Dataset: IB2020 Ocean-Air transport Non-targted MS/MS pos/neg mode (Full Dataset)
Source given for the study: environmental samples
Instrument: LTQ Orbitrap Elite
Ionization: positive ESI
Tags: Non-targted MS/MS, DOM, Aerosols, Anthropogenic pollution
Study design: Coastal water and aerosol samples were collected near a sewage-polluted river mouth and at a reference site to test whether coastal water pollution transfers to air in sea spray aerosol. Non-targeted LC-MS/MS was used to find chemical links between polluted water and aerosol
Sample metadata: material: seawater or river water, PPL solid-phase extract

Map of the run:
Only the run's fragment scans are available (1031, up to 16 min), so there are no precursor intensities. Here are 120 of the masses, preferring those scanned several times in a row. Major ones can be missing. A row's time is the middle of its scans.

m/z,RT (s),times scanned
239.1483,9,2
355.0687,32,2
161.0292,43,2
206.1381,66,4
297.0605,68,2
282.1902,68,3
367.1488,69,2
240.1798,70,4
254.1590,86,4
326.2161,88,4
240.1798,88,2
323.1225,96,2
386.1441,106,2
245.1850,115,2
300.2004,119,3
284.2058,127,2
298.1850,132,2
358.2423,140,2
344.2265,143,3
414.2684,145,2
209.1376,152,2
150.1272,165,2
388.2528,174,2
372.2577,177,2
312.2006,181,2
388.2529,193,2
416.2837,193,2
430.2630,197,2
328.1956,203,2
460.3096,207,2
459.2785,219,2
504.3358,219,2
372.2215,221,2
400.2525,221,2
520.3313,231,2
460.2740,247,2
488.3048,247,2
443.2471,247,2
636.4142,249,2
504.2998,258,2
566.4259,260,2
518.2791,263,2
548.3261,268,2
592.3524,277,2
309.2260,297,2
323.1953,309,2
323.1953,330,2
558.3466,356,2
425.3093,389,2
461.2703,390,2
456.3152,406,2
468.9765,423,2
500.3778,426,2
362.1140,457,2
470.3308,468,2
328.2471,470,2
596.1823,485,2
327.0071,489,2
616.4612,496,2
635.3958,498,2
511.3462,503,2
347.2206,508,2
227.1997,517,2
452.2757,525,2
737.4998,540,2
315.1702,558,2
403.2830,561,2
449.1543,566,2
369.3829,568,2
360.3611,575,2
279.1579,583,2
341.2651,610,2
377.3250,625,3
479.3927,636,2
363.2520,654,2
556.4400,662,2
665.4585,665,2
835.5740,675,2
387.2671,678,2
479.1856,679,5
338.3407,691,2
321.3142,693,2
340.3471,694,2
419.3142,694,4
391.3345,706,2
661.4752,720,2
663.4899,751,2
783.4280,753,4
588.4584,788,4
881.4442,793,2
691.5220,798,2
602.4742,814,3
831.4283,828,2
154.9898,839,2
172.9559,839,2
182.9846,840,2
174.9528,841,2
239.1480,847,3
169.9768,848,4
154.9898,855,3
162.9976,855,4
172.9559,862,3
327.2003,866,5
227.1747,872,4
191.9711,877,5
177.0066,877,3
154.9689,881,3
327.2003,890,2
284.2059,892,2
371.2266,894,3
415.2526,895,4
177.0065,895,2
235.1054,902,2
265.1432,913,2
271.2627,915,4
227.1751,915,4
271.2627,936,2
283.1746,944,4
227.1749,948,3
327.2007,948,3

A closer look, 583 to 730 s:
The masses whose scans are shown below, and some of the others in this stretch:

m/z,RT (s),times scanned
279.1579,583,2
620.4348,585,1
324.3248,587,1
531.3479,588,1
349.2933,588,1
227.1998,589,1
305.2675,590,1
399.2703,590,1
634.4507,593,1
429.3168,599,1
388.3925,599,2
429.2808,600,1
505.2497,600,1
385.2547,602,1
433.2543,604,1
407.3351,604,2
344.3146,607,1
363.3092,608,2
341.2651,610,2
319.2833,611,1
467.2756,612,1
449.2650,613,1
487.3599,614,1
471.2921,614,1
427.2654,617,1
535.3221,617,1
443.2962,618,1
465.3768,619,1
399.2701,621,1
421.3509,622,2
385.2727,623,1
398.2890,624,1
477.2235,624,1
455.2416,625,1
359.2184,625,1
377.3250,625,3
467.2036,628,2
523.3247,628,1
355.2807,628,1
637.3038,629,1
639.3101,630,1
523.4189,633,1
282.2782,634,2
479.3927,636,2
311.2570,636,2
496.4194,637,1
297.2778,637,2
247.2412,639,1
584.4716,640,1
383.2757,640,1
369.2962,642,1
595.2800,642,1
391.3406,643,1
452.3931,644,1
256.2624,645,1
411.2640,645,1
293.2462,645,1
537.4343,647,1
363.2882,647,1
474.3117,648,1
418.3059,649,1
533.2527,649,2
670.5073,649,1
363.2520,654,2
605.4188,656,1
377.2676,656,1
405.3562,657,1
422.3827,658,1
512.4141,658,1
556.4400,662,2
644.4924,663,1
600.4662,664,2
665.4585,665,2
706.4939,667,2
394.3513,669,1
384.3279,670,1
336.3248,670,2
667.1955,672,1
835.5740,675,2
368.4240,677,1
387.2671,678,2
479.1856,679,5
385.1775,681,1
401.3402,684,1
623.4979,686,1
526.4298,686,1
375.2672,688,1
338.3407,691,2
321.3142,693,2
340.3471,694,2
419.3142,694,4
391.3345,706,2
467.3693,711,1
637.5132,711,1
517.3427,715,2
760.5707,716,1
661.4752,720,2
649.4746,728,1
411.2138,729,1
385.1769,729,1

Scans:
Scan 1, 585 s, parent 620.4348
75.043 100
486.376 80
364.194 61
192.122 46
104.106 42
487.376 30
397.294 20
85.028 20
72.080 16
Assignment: The ion is C32H62NO10+. A better scan would help confirm this.
Annotated peaks: 486.376 = C27H52NO6+; 364.194 = C16H30NO8+; 192.122 = C8H18NO4+; 85.028 = C4H5O2+; 75.043 = C3H7O2+

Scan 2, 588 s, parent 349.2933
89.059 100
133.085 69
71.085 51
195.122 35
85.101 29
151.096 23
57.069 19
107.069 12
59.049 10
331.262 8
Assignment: Tentatively 2-[2-[2-(2-undecoxyethoxy)ethoxy]ethoxy]ethanol, CCCCCCCCCCCOCCOCCOCCOCCO or a related isomer (C19H40O5, [M+H]+). Class: Organooxygen compounds.
Annotated peaks: 195.122 = C8H19O5+; 151.096 = C6H15O4+; 107.069 = C4H11O3+; 85.101 = C6H13+; 71.085 = C5H11+; 59.049 = C3H7O+; 57.069 = C4H9+

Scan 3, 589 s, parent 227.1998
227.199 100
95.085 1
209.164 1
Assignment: Tentative composition C14H27O2+. A better scan would help confirm this.
Annotated peaks: 227.199 = C14H27O2+ precursor; 95.085 = C7H11+

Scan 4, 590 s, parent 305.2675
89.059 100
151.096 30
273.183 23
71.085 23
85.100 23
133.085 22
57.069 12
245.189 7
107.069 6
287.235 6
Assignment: Tentatively 2-[2-(2-undecoxyethoxy)ethoxy]ethanol, CCCCCCCCCCCOCCOCCOCCO or a related isomer (C17H36O4, [M+H]+). Class: Organooxygen compounds.
Annotated peaks: 151.096 = C6H15O4+; 107.069 = C4H11O3+; 85.100 = C6H13+; 71.085 = C5H11+; 57.069 = C4H9+
Possible structures for C17H36O4 [M+H]+ (probability): 2-[2-(2-undecoxyethoxy)ethoxy]ethanol, CCCCCCCCCCCOCCOCCOCCO 0.42; not listed 0.58

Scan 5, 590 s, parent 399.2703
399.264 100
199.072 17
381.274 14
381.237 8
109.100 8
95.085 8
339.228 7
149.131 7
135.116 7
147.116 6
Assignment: Fragments with one fitting formula: 149.131 C11H17+, 147.116 C11H15+, 135.116 C10H15+, 109.100 C8H13+, 95.085 C7H11+. Formula: undetermined. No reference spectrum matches.

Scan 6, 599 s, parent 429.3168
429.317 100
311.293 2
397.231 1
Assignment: [M+Na]+ of C22H46O6; probably Laureth-5, CCCCCCCCCCCCOCCOCCOCCOCCOCCO or a near isomer. Class: Organooxygen compounds. This ion alone may not settle the call.
Annotated peaks: 429.317 = C22H46NaO6+ precursor; 311.293 = C20H39O2+

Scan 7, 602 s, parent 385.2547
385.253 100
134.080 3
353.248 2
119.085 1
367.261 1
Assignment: Tentative composition C19H38NaO6+. This ion alone may not settle the call.

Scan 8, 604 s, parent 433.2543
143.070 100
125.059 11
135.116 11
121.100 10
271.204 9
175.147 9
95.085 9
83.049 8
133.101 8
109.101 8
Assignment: Fragments with one fitting formula: 143.070 C7H11O3+, 135.116 C10H15+, 133.101 C10H13+, 125.059 C7H9O2+, 121.100 C9H13+, 109.101 C8H13+, 95.085 C7H11+, 83.049 C5H7O+. Formula candidates: C23H38NaO6+ 0.11. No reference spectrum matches.

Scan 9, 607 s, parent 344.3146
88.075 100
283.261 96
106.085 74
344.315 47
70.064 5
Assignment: Tentatively N,N-bis(2-hydroxyethyl)hexadecanamide, CCCCCCCCCCCCCCCC(=O)N(CCO)CCO or a related isomer (C20H41NO3, [M+H]+). Class: Fatty Acyls.
Annotated peaks: 344.315 = C20H42NO3+ precursor; 283.261 = C18H35O2+ (C2H7NO lost); 106.085 = C4H12NO2+; 88.075 = C4H10NO+; 70.064 = C4H8N+
Possible structures for C20H41NO3 [M+H]+ (probability): N,N-bis(2-hydroxyethyl)hexadecanamide, CCCCCCCCCCCCCCCC(=O)N(CCO)CCO 0.38; 2-(2-hydroxyethylamino)ethyl hexadecanoate, CCCCCCCCCCCCCCCC(=O)OCCNCCO (in silico) 0.04; not listed 0.58

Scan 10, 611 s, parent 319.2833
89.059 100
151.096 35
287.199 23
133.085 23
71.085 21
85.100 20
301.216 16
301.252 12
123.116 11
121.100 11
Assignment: Tentatively Triethylene Glycol Monododecyl Ether, CCCCCCCCCCCCOCCOCCOCCO or a related isomer (C18H38O4, [M+H]+). A better scan would help confirm this.
Annotated peaks: 151.096 = C6H15O4+; 123.116 = C9H15+; 121.100 = C9H13+; 85.100 = C6H13+; 71.085 = C5H11+
Possible structures for C18H38O4 [M+H]+ (probability): Triethylene Glycol Monododecyl Ether, CCCCCCCCCCCCOCCOCCOCCO 0.17; 2-[2-[2-(5-methylundecoxy)ethoxy]ethoxy]ethanol, CCCCCCC(C)CCCCOCCOCCOCCO 0.04; not listed 0.79

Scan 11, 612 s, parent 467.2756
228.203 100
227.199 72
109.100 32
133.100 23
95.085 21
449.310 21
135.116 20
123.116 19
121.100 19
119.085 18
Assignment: Fragments with one fitting formula: 135.116 C10H15+, 133.100 C10H13+, 123.116 C9H15+, 121.100 C9H13+, 119.085 C9H11+, 109.100 C8H13+, 95.085 C7H11+. Formula: undetermined. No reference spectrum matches.

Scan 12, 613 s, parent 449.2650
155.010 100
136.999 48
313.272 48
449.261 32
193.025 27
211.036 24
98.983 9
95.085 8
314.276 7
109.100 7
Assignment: Fragments with one fitting formula: 109.100 C8H13+, 95.085 C7H11+. Formula candidates: C22H42O7P+ 0.38. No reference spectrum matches.

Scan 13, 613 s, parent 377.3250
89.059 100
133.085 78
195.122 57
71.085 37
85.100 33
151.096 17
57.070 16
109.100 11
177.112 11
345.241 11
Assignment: Tentatively 2-[2-[2-(2-tridecoxyethoxy)ethoxy]ethoxy]ethanol, CCCCCCCCCCCCCOCCOCCOCCOCCO or a related isomer (C21H44O5, [M+H]+). Class: Organooxygen compounds.
Annotated peaks: 195.122 = C8H19O5+; 151.096 = C6H15O4+; 109.100 = C8H13+; 85.100 = C6H13+; 71.085 = C5H11+; 57.070 = C4H9+

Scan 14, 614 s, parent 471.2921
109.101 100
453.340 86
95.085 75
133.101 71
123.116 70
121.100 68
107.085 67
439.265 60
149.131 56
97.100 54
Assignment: Tentative composition C23H44NaO8+. This ion alone may not settle the call.
Annotated peaks: 149.131 = C11H17+; 133.101 = C10H13+; 123.116 = C9H15+; 121.100 = C9H13+; 109.101 = C8H13+; 107.085 = C8H11+; 97.100 = C7H13+; 95.085 = C7H11+

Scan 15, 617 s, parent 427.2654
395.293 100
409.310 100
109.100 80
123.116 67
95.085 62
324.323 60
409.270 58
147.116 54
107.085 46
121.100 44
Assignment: Fragments with one fitting formula: 147.116 C11H15+, 123.116 C9H15+, 121.100 C9H13+, 109.100 C8H13+, 107.085 C8H11+, 95.085 C7H11+. Formula: undetermined. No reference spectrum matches.

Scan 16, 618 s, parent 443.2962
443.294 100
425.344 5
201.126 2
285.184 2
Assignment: The ion is C22H44NaO7+. This ion alone may not settle the call.

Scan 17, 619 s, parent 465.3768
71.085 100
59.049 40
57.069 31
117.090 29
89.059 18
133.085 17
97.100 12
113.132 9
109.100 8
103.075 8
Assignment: C25H53O7+; most likely C25H52O7 as [M+H]+. No structure assigned.
Annotated peaks: 117.090 = C6H13O2+; 113.132 = C8H17+; 109.100 = C8H13+; 103.075 = C5H11O2+; 97.100 = C7H13+; 71.085 = C5H11+; 59.049 = C3H7O+; 57.069 = C4H9+

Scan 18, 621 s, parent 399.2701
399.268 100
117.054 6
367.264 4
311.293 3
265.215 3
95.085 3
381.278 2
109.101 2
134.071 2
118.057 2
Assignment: C20H40NaO6+; most likely C20H40O6 as [M+Na]+. No structure assigned. This ion alone may not settle the call.
Annotated peaks: 399.268 = C20H40NaO6+ precursor; 265.215 = C17H29O2+; 134.071 = C9H10O+•; 117.054 = C5H9O3+; 109.101 = C8H13+; 95.085 = C7H11+

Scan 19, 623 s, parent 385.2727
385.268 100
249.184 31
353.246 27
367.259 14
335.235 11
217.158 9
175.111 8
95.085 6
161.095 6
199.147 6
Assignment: Losses from the precursor: CH4O to 353.246. Fragments with one fitting formula: 95.085 C7H11+. Formula: undetermined. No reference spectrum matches.

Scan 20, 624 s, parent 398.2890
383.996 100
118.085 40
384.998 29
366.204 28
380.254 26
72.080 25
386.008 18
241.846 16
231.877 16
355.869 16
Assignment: Tentative composition C22H40NO5+. A better scan would help confirm this.

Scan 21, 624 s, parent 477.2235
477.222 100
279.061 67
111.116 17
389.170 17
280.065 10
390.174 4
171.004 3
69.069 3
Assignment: Tentatively CC(C)C(=O)OCC(C)(C)C(OC(=O)c1ccccc1C(=O)OCc1ccccc1)C(C)C or a related isomer (C27H34O6, [M+Na]+). Class: Benzene and substituted derivatives.
Annotated peaks: 477.222 = C27H34NaO6+ precursor; 389.170 = C23H26NaO4+ (C4H8O2 lost); 279.061 = C15H12NaO4+; 111.116 = C8H15+; 69.069 = C5H9+

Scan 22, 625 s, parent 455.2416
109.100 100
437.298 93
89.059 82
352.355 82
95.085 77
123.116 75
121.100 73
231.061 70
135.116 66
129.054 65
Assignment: Elutes with scan 21, and together they fit one molecule, C27H34O6, as [M+Na]+ there and [M+H]+ here. That would make the ion C27H35O6+.
Annotated peaks: 135.116 = C10H15+; 129.054 = C6H9O3+; 123.116 = C9H15+; 121.100 = C9H13+; 109.100 = C8H13+; 95.085 = C7H11+

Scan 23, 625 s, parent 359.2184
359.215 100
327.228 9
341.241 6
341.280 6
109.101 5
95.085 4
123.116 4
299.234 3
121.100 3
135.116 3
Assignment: Fragments with one fitting formula: 135.116 C10H15+, 123.116 C9H15+, 121.100 C9H13+, 109.101 C8H13+, 95.085 C7H11+. Formula: undetermined. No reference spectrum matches.

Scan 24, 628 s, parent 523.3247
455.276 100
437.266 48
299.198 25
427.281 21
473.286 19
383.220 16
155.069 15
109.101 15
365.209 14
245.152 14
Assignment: C29H47O8+; most likely C29H46O8 as [M+H]+. No structure assigned.
Annotated peaks: 473.286 = C28H41O6+; 455.276 = C28H39O5+; 437.266 = C28H37O4+; 427.281 = C27H39O4+; 299.198 = C20H27O2+; 245.152 = C16H21O2+; 155.069 = C8H11O3+; 109.101 = C8H13+

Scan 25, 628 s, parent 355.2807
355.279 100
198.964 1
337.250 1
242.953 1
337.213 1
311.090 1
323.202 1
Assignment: Tentative composition C19H40NaO4+. This ion alone may not settle the call.

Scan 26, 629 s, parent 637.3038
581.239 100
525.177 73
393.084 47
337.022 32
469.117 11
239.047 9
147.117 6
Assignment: [M+H]+ of C33H50O8P2; best candidate, uncertain: CC(C)(C)c1ccc(OP2(=O)OCC3(CO2)COP(=O)(Oc2ccc(C(C)(C)C)cc2C(C)(C)C)OC3)c(C(C)(C)C)c1. A better scan would help confirm this.
Annotated peaks: 581.239 = C29H43O8P2+ (C4H8 lost); 525.177 = C25H35O8P2+; 393.084 = C15H23O8P2+; 337.022 = C11H15O8P2+
Possible structures for C33H50O8P2 [M+H]+ (probability): CC(C)(C)c1ccc(OP2(=O)OCC3(CO2)COP(=O)(Oc2ccc(C(C)(C)C)cc2C(C)(C)C)OC3)c(C(C)(C)C)c1 0.60; not listed 0.40

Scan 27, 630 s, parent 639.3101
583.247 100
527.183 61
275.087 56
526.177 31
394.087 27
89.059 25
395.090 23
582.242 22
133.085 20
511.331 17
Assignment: Tentative composition C33H51O8P2+. The selected precursor is its M+2 isotope peak.

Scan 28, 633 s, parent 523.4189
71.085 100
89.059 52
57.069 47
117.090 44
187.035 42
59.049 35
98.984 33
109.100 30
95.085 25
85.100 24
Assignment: C28H59O8+; most likely C28H58O8 as [M+H]+. No structure assigned. Class: Organooxygen compounds. A better scan would help confirm this.
Annotated peaks: 117.090 = C6H13O2+; 109.100 = C8H13+; 95.085 = C7H11+; 85.100 = C6H13+; 71.085 = C5H11+; 59.049 = C3H7O+; 57.069 = C4H9+
Possible structures for C28H58O8 [M+H]+ (probability): CCCCCCCCCCCCCCOCCOCCOCCOCCOCCOCCOCCO 0.43; not listed 0.57

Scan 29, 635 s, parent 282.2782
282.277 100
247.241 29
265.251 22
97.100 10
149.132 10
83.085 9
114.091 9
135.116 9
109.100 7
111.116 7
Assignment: A weak lead: FA 18:1 amide, C18H35NO, [M+H]+.
Annotated peaks: 282.277 = C18H36NO+ precursor; 265.251 = C18H33O+ (NH3 lost); 247.241 = C18H31+ (H2O + NH3 lost); 149.132 = C11H17+; 135.116 = C10H15+; 114.091 = C6H12NO+; 111.116 = C8H15+; 109.100 = C8H13+; 97.100 = C7H13+; 83.085 = C6H11+

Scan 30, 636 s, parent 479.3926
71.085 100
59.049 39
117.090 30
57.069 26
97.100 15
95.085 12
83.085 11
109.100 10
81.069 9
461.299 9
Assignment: C26H55O7+; most likely C26H54O7 as [M+H]+. No structure assigned.
Annotated peaks: 117.090 = C6H13O2+; 109.100 = C8H13+; 97.100 = C7H13+; 95.085 = C7H11+; 83.085 = C6H11+; 81.069 = C6H9+; 71.085 = C5H11+; 59.049 = C3H7O+; 57.069 = C4H9+
Possible structures for C26H54O7 [M+H]+ (probability): CCCCCCCCOCC(C)OCC(C)OCC(C)OCC(C)OCC(C)OCC(C)O (in silico) 0.10; CCCCC(CC)COCC(C)OCC(C)OCC(C)OCC(C)OCC(C)OCC(C)O (in silico) 0.07; CCCCCCCCOC(C)COC(C)COC(C)COC(C)COC(C)COC(C)CO 0.05; not listed 0.78

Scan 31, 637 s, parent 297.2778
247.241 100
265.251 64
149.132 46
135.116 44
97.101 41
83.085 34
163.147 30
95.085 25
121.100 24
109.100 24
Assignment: C19H37O2+; most likely C19H36O2 as [M+H]+. No structure assigned. Class: Fatty Acyls.
Annotated peaks: 265.251 = C18H33O+ (CH4O lost); 247.241 = C18H31+; 163.147 = C12H19+; 149.132 = C11H17+; 135.116 = C10H15+; 121.100 = C9H13+; 109.100 = C8H13+; 97.101 = C7H13+; 95.085 = C7H11+; 83.085 = C6H11+

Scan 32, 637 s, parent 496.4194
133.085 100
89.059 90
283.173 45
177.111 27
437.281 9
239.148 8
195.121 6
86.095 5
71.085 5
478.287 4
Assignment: C26H58NO7+; most likely C26H54O7 as [M+NH4]+. No structure assigned. Class: Organooxygen compounds.
Annotated peaks: 283.173 = C12H27O7+; 239.148 = C10H23O6+; 195.121 = C8H19O5+; 71.085 = C5H11+

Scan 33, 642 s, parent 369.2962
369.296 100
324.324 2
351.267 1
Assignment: The ion is C20H42NaO4+. This ion alone may not settle the call.

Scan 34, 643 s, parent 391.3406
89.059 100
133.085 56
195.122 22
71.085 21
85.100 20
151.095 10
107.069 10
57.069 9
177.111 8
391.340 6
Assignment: Tentatively 2-[2-[2-(2-tetradecoxyethoxy)ethoxy]ethoxy]ethanol, CCCCCCCCCCCCCCOCCOCCOCCOCCO or a related isomer (C22H46O5, [M+H]+). Class: Organooxygen compounds.
Annotated peaks: 391.340 = C22H47O5+ precursor; 195.122 = C8H19O5+; 151.095 = C6H15O4+; 107.069 = C4H11O3+; 85.100 = C6H13+; 71.085 = C5H11+; 57.069 = C4H9+

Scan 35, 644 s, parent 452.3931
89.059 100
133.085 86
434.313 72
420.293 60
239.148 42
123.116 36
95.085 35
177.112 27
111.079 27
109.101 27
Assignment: C24H54NO6+; most likely C24H50O6 as [M+NH4]+. No structure assigned. Class: Organooxygen compounds.
Annotated peaks: 239.148 = C10H23O6+; 123.116 = C9H15+; 111.079 = C7H11O+; 109.101 = C8H13+; 95.085 = C7H11+
Possible structures for C24H50O6 [M+NH4]+ (probability): CCCCCCCCCCCCCCOCCOCCOCCOCCOCCO 0.38; CCCCCCCCOCCOCCOCCOCCOCCOCCCCCC 0.12; not listed 0.50

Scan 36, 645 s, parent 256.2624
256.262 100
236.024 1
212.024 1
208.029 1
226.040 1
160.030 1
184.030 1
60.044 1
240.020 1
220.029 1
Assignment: Tentative composition C16H34NO+. A better scan would help confirm this.

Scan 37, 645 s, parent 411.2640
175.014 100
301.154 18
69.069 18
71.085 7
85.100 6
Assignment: Fragments with one fitting formula: 85.100 C6H13+, 71.085 C5H11+, 69.069 C5H9+. Formula candidates: C23H40O4P+ 0.18. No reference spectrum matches.

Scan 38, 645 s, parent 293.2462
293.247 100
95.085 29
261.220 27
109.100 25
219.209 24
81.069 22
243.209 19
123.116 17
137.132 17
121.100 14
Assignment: A weak lead: FA 18:3 methyl ester, C19H32O2, [M+H]+.
Annotated peaks: 293.247 = C19H33O2+ precursor; 261.220 = C18H29O+ (CH4O lost); 243.209 = C18H27+; 219.209 = C16H27+ (C3H6O2 lost); 137.132 = C10H17+; 123.116 = C9H15+; 121.100 = C9H13+; 109.100 = C8H13+; 95.085 = C7H11+; 81.069 = C6H9+

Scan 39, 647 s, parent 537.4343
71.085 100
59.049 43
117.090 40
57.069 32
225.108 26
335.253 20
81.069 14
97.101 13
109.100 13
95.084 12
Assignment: C29H61O8+; most likely C29H60O8 as [M+H]+. No structure assigned.
Annotated peaks: 117.090 = C6H13O2+; 109.100 = C8H13+; 97.101 = C7H13+; 95.084 = C7H11+; 81.069 = C6H9+; 71.085 = C5H11+; 59.049 = C3H7O+; 57.069 = C4H9+
Possible structures for C29H60O8 [M+H]+ (probability): CCCCCCCCOCC(C)OCC(C)OCC(C)OCC(C)OCC(C)OCC(C)OCC(C)O (in silico) 0.16; not listed 0.84

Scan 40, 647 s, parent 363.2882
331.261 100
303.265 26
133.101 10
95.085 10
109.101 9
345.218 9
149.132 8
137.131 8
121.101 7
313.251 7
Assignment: The ion is C23H39O3+.
Annotated peaks: 331.261 = C22H35O2+ (CH4O lost); 313.251 = C22H33O+; 303.265 = C21H35O+ (C2H4O2 lost); 149.132 = C11H17+; 137.131 = C10H17+; 133.101 = C10H13+; 121.101 = C9H13+; 109.101 = C8H13+; 95.085 = C7H11+

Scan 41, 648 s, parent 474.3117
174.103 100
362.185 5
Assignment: Tentative composition C28H45NO3P+. Class: Benzene and substituted derivatives. A better scan would help confirm this.
Annotated peaks: 362.185 = C20H29NO3P+
Possible structures for C28H44NO3P [M+H]+ (probability): CC(C)(C)c1ccc(OP(N)(=O)Oc2ccc(C(C)(C)C)cc2C(C)(C)C)c(C(C)(C)C)c1 (in silico) 0.11; not listed 0.89

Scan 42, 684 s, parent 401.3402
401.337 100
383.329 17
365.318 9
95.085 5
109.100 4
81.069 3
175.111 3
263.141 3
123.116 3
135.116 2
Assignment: The ion is C27H45O2+. Class: Steroids and steroid derivatives.
Annotated peaks: 401.337 = C27H45O2+ precursor; 383.329 = C27H43O+ (H2O lost); 365.318 = C27H41+ (2 H2O lost); 175.111 = C12H15O+; 135.116 = C10H15+; 123.116 = C9H15+; 109.100 = C8H13+; 95.085 = C7H11+; 81.069 = C6H9+

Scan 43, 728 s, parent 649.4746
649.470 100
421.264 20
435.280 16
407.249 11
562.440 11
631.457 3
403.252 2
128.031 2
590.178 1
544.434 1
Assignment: C35H66N2NaO7+; most likely C35H66N2O7 as [M+Na]+. No structure assigned.
Annotated peaks: 649.470 = C35H66N2NaO7+ precursor; 562.440 = C32H61NNaO5+ (C3H5NO2 lost); 435.280 = C22H40N2NaO5+; 421.264 = C21H38N2NaO5+; 407.249 = C20H36N2NaO5+; 128.031 = C3H7NNaO3+
Possible structures for C35H66N2O7 [M+Na]+ (probability): NAGlySer 14:0/16:0, CCCCCCCCCCCCCC(=O)OC(CCCCCCCC)CCCCCCC(=O)NCC(=O)NC(CO)C(=O)O 0.06; CC(C)CCCCCCCCCCCC(=O)OC(CCCCCCCCCC(C)C)CC(=O)NCC(=O)NC(CO)C(=O)O (in silico) 0.06; CCCCCCCCCCCCCCC(=O)OC(CCCCCCC)CCCCCCC(=O)NCC(=O)NC(CO)C(=O)O 0.05; CC(C)CCCCCCCCCCC(=O)OC(CCCCCCCCCCC(C)C)CC(=O)NCC(=O)NC(CO)C(=O)O (in silico) 0.04; not listed 0.79

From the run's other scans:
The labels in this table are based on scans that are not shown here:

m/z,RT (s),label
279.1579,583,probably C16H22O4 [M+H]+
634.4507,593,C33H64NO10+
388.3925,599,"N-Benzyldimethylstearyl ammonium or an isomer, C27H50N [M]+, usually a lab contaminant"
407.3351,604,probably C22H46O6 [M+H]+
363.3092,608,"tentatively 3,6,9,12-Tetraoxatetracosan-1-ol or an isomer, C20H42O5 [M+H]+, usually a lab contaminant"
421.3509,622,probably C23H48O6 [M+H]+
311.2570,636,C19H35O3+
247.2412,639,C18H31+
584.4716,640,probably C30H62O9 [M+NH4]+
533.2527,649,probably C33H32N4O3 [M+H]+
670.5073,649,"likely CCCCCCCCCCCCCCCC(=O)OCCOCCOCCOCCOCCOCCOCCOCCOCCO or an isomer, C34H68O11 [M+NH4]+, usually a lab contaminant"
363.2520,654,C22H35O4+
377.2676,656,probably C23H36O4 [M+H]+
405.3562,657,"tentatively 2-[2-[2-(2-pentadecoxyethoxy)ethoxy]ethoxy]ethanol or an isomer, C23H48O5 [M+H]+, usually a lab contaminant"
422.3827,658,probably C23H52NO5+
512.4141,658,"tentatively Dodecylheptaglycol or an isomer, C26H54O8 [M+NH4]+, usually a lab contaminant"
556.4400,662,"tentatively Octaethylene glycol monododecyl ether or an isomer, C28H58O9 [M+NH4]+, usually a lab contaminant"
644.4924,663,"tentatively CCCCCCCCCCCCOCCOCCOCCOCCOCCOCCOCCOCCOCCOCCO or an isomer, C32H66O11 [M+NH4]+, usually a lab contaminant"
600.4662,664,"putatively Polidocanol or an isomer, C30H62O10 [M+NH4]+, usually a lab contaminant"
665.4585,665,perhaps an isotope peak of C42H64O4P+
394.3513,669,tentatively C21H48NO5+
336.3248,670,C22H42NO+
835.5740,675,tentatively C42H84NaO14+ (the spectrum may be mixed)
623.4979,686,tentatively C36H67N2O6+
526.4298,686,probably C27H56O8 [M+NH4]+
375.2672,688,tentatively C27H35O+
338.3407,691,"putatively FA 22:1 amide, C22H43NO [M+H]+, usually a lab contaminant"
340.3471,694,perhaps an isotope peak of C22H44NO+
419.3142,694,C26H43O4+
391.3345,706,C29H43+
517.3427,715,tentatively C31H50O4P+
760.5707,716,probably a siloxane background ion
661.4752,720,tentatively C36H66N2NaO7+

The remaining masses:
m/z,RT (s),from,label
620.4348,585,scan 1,probably C32H62NO10+
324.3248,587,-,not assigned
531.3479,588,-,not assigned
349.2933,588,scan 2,"tentatively 2-[2-[2-(2-undecoxyethoxy)ethoxy]ethoxy]ethanol or an isomer, C19H40O5 [M+H]+, usually a lab contaminant"
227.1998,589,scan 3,tentatively C14H27O2+
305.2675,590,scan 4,"tentatively 2-[2-(2-undecoxyethoxy)ethoxy]ethanol or an isomer, C17H36O4 [M+H]+, usually a lab contaminant"
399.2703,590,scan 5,not assigned
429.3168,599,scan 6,"likely Laureth-5 or an isomer, C22H46O6 [M+Na]+, usually a lab contaminant"
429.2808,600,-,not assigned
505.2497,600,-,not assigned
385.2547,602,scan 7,tentatively C19H38NaO6+
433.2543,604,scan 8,not assigned
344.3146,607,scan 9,"tentatively N,N-bis(2-hydroxyethyl)hexadecanamide or an isomer, C20H41NO3 [M+H]+, usually a lab contaminant"
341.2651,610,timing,"probably [M+Na]+ of the molecule that gives 319.2833 (tentatively Triethylene Glycol Monododecyl Ether or an isomer), usually a lab contaminant"
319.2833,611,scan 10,"tentatively Triethylene Glycol Monododecyl Ether or an isomer, C18H38O4 [M+H]+, usually a lab contaminant"
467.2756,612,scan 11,not assigned
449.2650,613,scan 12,not assigned
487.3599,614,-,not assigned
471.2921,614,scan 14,tentatively C23H44NaO8+
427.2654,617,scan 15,not assigned
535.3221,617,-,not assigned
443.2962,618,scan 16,probably C22H44NaO7+
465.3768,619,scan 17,probably C25H52O7 [M+H]+
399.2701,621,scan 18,probably C20H40O6 [M+Na]+
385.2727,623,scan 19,not assigned
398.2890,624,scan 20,tentatively C22H40NO5+
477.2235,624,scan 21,"tentatively CC(C)C(=O)OCC(C)(C)C(OC(=O)c1ccccc1C(=O)OCc1ccccc1)C(C)C or an isomer, C27H34O6 [M+Na]+, usually a lab contaminant"
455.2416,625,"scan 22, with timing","probably [M+H]+ of the molecule that gives 477.2235 (C27H34O6), usually a lab contaminant"
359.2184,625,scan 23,not assigned
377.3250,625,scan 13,"tentatively 2-[2-[2-(2-tridecoxyethoxy)ethoxy]ethoxy]ethanol or an isomer, C21H44O5 [M+H]+, usually a lab contaminant"
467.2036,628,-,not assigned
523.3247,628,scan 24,probably C29H46O8 [M+H]+
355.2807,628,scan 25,tentatively C19H40NaO4+
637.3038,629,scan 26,"tentatively CC(C)(C)c1ccc(OP2(=O)OCC3(CO2)COP(=O)(Oc2ccc(C(C)(C)C)cc2C(C)(C)C)OC3)c(C(C)(C)C)c1, C33H50O8P2 [M+H]+, usually a lab contaminant"
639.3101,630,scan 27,perhaps an isotope peak of C33H51O8P2+
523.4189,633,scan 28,probably C28H58O8 [M+H]+
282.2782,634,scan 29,"tentatively FA 18:1 amide, C18H35NO [M+H]+, usually a lab contaminant"
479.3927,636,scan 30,probably C26H54O7 [M+H]+
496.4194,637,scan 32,probably C26H54O7 [M+NH4]+
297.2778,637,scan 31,probably C19H36O2 [M+H]+
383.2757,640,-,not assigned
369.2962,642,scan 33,probably C20H42NaO4+
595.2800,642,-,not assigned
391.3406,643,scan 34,"tentatively 2-[2-[2-(2-tetradecoxyethoxy)ethoxy]ethoxy]ethanol or an isomer, C22H46O5 [M+H]+, usually a lab contaminant"
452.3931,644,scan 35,probably C24H50O6 [M+NH4]+
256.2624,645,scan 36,tentatively C16H34NO+
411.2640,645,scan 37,not assigned
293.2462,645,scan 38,"tentatively FA 18:3 methyl ester, C19H32O2 [M+H]+"
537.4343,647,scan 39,probably C29H60O8 [M+H]+
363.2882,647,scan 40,C23H39O3+
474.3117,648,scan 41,tentatively C28H45NO3P+
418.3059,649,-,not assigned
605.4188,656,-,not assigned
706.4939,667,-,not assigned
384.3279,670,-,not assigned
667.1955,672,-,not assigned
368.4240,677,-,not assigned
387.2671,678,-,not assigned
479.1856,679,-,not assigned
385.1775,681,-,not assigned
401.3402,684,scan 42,C27H45O2+
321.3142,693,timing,"probably [M+H-NH3]+ of the molecule that gives 338.3407 (putatively FA 22:1 amide), usually a lab contaminant"
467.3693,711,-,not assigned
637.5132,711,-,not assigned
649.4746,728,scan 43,probably C35H66N2O7 [M+Na]+
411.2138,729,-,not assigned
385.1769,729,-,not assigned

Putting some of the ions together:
- At 611 s, 2 masses probably come from one molecule, tentatively Triethylene Glycol Monododecyl Ether or an isomer (C18H38O4), usually a lab contaminant: 319.2833 [M+H]+ and 341.2651 [M+Na]+.
- At 624 s, 2 masses probably come from one molecule, tentatively CC(C)C(=O)OCC(C)(C)C(OC(=O)c1ccccc1C(=O)OCc1ccccc1)C(C)C or an isomer (C27H34O6), usually a lab contaminant: 477.2235 [M+Na]+ and 455.2416 [M+H]+.
- At 691 s, 2 masses probably come from one molecule, putatively FA 22:1 amide (C22H43NO), usually a lab contaminant: 338.3407 [M+H]+ and 321.3142 [M+H-NH3]+.